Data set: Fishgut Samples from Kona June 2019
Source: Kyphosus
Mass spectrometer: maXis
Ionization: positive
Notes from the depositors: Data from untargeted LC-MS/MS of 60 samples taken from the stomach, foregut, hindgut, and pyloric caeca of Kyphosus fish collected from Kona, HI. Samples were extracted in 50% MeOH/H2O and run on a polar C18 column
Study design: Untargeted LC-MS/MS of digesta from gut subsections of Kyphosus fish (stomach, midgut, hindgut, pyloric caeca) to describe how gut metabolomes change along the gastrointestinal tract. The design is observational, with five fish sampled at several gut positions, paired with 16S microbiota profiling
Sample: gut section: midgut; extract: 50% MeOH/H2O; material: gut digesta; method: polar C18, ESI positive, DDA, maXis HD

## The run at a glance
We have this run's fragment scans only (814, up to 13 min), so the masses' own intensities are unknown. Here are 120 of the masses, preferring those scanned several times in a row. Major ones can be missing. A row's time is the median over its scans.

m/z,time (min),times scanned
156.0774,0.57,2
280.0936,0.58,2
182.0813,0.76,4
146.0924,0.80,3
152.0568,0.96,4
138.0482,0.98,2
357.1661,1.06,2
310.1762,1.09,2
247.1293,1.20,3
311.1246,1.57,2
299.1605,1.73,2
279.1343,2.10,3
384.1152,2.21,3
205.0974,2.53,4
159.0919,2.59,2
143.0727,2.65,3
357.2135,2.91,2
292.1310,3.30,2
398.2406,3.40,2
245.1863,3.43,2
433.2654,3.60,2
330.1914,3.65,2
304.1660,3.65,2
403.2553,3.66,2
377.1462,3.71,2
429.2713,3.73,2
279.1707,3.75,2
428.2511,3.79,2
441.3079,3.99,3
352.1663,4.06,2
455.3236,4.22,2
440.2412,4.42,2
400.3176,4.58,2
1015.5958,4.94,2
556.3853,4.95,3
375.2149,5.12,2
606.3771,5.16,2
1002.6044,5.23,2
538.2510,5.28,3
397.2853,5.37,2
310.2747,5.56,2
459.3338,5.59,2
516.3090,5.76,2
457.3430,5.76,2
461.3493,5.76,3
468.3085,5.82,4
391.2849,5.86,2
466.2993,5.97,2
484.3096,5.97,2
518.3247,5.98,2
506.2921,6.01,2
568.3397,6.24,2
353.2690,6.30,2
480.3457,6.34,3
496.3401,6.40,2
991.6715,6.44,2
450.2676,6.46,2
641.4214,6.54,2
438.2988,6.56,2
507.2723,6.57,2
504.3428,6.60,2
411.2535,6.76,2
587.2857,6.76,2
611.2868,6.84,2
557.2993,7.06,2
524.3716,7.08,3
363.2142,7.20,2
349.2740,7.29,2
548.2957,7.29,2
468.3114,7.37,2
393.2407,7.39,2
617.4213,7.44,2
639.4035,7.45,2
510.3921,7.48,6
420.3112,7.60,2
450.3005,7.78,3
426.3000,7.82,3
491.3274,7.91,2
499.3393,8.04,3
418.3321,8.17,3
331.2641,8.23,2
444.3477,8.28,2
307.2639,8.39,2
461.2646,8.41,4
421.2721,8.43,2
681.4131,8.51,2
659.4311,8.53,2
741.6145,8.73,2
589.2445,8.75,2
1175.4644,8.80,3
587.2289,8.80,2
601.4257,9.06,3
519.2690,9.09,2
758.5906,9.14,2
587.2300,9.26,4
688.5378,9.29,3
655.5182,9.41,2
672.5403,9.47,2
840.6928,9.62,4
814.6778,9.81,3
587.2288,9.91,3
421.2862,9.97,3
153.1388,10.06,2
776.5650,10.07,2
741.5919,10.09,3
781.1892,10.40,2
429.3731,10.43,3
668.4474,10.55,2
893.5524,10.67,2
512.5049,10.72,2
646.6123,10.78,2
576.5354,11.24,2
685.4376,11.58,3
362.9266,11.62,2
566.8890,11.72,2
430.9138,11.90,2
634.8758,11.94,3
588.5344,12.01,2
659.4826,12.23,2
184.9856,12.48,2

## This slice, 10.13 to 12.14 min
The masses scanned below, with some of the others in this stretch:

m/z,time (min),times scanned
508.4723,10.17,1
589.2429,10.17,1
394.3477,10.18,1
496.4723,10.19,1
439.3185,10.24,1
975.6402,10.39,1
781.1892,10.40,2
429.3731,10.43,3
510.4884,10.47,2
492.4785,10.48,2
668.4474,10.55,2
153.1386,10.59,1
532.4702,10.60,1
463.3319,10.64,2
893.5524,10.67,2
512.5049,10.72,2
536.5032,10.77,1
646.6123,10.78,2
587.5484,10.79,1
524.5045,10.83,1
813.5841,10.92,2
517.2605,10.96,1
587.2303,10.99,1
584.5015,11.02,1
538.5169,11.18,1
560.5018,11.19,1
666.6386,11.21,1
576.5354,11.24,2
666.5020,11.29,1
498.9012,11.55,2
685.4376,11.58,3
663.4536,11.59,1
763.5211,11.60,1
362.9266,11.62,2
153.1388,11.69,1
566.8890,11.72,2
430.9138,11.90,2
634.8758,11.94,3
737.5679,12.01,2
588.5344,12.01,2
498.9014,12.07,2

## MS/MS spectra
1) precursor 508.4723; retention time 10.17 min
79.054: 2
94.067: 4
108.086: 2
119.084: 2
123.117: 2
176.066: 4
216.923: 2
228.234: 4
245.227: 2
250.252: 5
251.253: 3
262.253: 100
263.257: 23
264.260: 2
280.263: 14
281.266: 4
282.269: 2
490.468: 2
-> Tentative formulas, best first: C32H62NO3+ 0.68.

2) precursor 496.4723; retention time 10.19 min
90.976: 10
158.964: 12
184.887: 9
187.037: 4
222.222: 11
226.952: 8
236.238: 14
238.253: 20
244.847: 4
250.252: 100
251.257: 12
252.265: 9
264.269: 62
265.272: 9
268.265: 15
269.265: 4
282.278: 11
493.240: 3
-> Fragments: 264.269 C18H34N+, 250.252 C17H32N+. ceramide; Cer 31:1;O2; C31H61NO3; [M+H]+. Only the total of carbons and double bonds is known.

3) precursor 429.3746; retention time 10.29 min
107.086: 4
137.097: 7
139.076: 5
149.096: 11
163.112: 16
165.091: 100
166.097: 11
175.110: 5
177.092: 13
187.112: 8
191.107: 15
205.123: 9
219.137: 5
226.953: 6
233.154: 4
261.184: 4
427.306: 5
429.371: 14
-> Composition C29H49O2+; not identified further. Class: Prenol lipids.
Ranked candidates for C29H48O2 [M+H]+: Cc1c(C)c2c(c(C)c1O)CCC(C)(C=CCC(C)CCCC(C)CCCC(C)C)O2, p=26% | not listed, p=74%

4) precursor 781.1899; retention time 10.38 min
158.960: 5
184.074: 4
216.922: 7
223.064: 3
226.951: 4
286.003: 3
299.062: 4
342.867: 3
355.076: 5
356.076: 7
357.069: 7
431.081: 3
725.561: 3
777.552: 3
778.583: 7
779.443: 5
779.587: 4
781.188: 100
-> Reads as siloxane background ion. A better scan would help confirm this.

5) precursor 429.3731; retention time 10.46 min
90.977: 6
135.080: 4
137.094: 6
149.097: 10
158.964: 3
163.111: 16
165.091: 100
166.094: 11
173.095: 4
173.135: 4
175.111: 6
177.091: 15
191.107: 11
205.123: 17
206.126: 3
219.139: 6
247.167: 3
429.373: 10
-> Composition C29H49O2+; not identified further. Class: Prenol lipids.
Ranked candidates for C29H48O2 [M+H]+: Cc1c(C)c2c(c(C)c1O)CCC(C)(C=CCC(C)CCCC(C)CCCC(C)C)O2, p=26% | not listed, p=74%

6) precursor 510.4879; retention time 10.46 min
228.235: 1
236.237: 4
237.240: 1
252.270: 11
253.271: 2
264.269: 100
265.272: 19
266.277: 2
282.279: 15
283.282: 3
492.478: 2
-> Fragment formulas: 282.279 C18H36NO+, 264.269 C18H34N+. The fragments point to ceramide: Cer 18:1;O2/14:0, C32H63NO3, [M+H]+.

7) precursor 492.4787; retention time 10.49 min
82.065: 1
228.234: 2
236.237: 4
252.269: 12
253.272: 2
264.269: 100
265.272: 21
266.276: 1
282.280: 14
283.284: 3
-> Cer 18:1;O2/14:0, C32H63NO3, [M+H-H2O]+; ceramide by its class-specific fragments.

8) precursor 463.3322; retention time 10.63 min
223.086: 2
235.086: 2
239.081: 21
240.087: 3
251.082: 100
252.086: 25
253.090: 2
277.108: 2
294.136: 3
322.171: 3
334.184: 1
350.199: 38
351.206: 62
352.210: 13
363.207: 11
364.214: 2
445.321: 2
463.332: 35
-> Fragments: 351.206 C22H27N2O2+, 251.082 C15H11N2O2+. [M+H]+ of C30H42N2O2; a weak lead is 1,4-bis(octylamino)anthracene-9,10-dione, CCCCCCCCNc1ccc(NCCCCCCCC)c2c1C(=O)c1ccccc1C2=O or something close to it. Class: Anthracenes.
Ranked candidates for C30H42N2O2 [M+H]+: 1,4-bis(octylamino)anthracene-9,10-dione, CCCCCCCCNc1ccc(NCCCCCCCC)c2c1C(=O)c1ccccc1C2=O, p=26% | 1,4-bis(2-ethylhexylamino)anthracene-9,10-dione, CCCCC(CC)CNc1ccc(NCC(CC)CCCC)c2c1C(=O)c1ccccc1C2=O, p=26% | not listed, p=48%

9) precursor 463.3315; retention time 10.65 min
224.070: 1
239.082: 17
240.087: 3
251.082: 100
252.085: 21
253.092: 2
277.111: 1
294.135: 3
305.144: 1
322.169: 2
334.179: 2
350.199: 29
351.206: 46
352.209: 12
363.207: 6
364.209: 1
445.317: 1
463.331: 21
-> [M+H]+ of C30H42N2O2; a weak lead is 1,4-bis(octylamino)anthracene-9,10-dione, CCCCCCCCNc1ccc(NCCCCCCCC)c2c1C(=O)c1ccccc1C2=O or something close to it. Class: Anthracenes.
Ranked candidates for C30H42N2O2 [M+H]+: 1,4-bis(octylamino)anthracene-9,10-dione, CCCCCCCCNc1ccc(NCCCCCCCC)c2c1C(=O)c1ccccc1C2=O, p=26% | 1,4-bis(2-ethylhexylamino)anthracene-9,10-dione, CCCCC(CC)CNc1ccc(NCC(CC)CCCC)c2c1C(=O)c1ccccc1C2=O, p=26% | not listed, p=48%

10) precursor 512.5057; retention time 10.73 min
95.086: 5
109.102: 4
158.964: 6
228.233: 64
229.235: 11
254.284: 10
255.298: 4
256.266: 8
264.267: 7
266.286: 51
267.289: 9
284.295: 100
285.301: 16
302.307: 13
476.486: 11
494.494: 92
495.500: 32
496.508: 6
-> Neutral losses: H2O to 494.494. A weak lead: Cer 32:0;O2, C32H65NO3, [M+H]+.

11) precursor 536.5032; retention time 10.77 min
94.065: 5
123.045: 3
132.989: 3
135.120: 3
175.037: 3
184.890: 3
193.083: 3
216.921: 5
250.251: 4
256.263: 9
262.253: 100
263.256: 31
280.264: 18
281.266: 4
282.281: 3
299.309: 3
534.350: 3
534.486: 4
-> A weak lead: Cer 34:2;O2, C34H65NO3, [M+H]+.

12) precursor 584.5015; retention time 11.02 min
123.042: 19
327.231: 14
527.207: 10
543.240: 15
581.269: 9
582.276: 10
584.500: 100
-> Best ion formula, uncertain: C36H67NNaO3+. Another ion of the same compound would help confirm this.

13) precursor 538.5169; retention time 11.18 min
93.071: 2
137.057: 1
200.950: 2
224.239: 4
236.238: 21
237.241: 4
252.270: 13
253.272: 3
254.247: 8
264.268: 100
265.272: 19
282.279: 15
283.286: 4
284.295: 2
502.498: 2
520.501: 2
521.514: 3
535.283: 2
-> Assigned ions: 282.279 C18H36NO+, 264.268 C18H34N+, 254.247 C16H32NO+, 236.238 C16H30N+. Likely the lipid Cer 34:1;O2 (C34H67NO3, [M+H]+).

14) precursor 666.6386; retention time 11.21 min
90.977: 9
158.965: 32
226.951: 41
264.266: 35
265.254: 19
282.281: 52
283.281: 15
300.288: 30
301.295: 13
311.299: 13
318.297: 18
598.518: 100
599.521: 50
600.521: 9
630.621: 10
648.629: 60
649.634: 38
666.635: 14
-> Peaks explained: 648.629 C42H82NO3+, 630.621 C42H80NO2+. Best ion formula, uncertain: C42H84NO4+.

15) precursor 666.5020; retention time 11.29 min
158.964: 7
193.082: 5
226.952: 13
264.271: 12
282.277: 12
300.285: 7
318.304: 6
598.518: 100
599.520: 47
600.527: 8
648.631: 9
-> Reads as inorganic or metal-containing ion.

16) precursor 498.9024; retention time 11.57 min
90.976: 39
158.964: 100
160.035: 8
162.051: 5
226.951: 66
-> Reads as salt cluster ion.

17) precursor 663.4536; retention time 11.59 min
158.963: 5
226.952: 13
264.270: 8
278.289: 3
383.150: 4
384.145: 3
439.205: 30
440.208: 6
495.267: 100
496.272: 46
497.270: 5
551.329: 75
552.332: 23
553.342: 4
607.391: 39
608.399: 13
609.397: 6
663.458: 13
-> C42H63O4P, seen as [M+H]+. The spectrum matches Tris(2,4-di-tert-butylphenyl)phosphate, CC(C)(C)c1ccc(OP(=O)(Oc2ccc(C(C)(C)C)cc2C(C)(C)C)Oc2ccc(C(C)(C)C)cc2C(C)(C)C)c(C(C)(C)C)c1 (MSI level 2). (Organic acids and derivatives > Organic phosphoric acids and derivatives)

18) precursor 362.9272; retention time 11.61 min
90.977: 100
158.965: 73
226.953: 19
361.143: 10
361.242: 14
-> Reads as salt cluster ion.

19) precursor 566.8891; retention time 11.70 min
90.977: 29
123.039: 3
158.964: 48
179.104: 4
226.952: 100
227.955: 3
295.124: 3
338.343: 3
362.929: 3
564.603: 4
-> Reads as salt cluster ion.

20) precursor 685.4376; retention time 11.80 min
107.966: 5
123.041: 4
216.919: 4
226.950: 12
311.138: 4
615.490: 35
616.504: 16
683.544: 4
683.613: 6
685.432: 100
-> This mass peaks at the same time as that of scan 17, and together they fit one molecule, C42H63O4P, as [M+H]+ there and [M+Na]+ here. So this ion is probably C42H63NaO4P+.

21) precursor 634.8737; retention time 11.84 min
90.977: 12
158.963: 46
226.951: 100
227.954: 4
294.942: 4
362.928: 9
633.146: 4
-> Reads as salt cluster ion.

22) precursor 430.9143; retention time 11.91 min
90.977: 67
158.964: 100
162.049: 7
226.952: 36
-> Reads as salt cluster ion.

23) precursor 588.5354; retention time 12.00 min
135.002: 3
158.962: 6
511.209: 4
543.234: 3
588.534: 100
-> Reads as inorganic or metal-containing ion. A better scan would help confirm this.

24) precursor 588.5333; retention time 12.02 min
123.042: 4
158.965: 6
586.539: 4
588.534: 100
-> Composition C36H71NNaO3+; not identified further. Another ion of the same compound would help confirm this.

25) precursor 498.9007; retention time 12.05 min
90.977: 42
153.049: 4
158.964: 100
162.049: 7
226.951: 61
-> Reads as salt cluster ion.

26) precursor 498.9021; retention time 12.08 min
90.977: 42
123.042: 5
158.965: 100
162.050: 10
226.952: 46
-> Reads as salt cluster ion.

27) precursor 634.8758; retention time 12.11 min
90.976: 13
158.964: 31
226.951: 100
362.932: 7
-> Reads as salt cluster ion.

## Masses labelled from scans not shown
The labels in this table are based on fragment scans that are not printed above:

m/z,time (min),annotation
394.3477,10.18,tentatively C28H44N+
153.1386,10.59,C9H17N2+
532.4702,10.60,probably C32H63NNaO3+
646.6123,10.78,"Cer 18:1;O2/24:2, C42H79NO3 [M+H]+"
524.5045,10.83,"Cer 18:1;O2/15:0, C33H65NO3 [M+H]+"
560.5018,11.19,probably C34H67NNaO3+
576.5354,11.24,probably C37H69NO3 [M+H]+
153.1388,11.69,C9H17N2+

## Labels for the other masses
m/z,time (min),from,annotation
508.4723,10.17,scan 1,not assigned
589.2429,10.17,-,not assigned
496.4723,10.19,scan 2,"Cer 31:1;O2, C31H61NO3 [M+H]+"
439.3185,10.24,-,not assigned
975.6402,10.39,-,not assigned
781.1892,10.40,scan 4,probably a siloxane background ion
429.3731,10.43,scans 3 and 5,C29H49O2+
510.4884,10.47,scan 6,"Cer 18:1;O2/14:0, C32H63NO3 [M+H]+"
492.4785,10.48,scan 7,"Cer 18:1;O2/14:0, C32H63NO3 [M+H-H2O]+"
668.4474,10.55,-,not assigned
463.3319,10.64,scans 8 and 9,"tentatively 1,4-bis(octylamino)anthracene-9,10-dione or an isomer, C30H42N2O2 [M+H]+, usually a lab contaminant"
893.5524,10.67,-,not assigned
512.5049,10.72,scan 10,"tentatively Cer 32:0;O2, C32H65NO3 [M+H]+"
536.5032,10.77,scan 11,"tentatively Cer 34:2;O2, C34H65NO3 [M+H]+"
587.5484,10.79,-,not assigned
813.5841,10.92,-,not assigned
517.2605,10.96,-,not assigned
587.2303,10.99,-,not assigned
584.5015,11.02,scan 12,tentatively C36H67NNaO3+
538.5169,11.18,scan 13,"likely Cer 34:1;O2, C34H67NO3 [M+H]+"
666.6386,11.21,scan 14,tentatively C42H84NO4+
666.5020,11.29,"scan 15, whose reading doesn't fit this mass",not assigned
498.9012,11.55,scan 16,probably a salt cluster ion
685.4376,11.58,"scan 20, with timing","probably [M+Na]+ of the molecule that gives 663.4536 (putatively Tris(2,4-di-tert-butylphenyl)phosphate), usually a lab contaminant"
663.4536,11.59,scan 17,"putatively Tris(2,4-di-tert-butylphenyl)phosphate, C42H63O4P [M+H]+, usually a lab contaminant"
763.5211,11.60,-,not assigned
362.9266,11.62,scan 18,probably a salt cluster ion
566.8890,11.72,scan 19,probably a salt cluster ion
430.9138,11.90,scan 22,probably a salt cluster ion
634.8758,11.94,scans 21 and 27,probably a salt cluster ion
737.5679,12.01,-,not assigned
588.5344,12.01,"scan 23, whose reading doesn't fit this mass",not assigned
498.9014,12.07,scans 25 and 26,probably a salt cluster ion

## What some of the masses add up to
- At 11.59 min, 2 masses probably come from one molecule, putatively Tris(2,4-di-tert-butylphenyl)phosphate (C42H63O4P), usually a lab contaminant: 663.4536 [M+H]+ and 685.4376 [M+Na]+.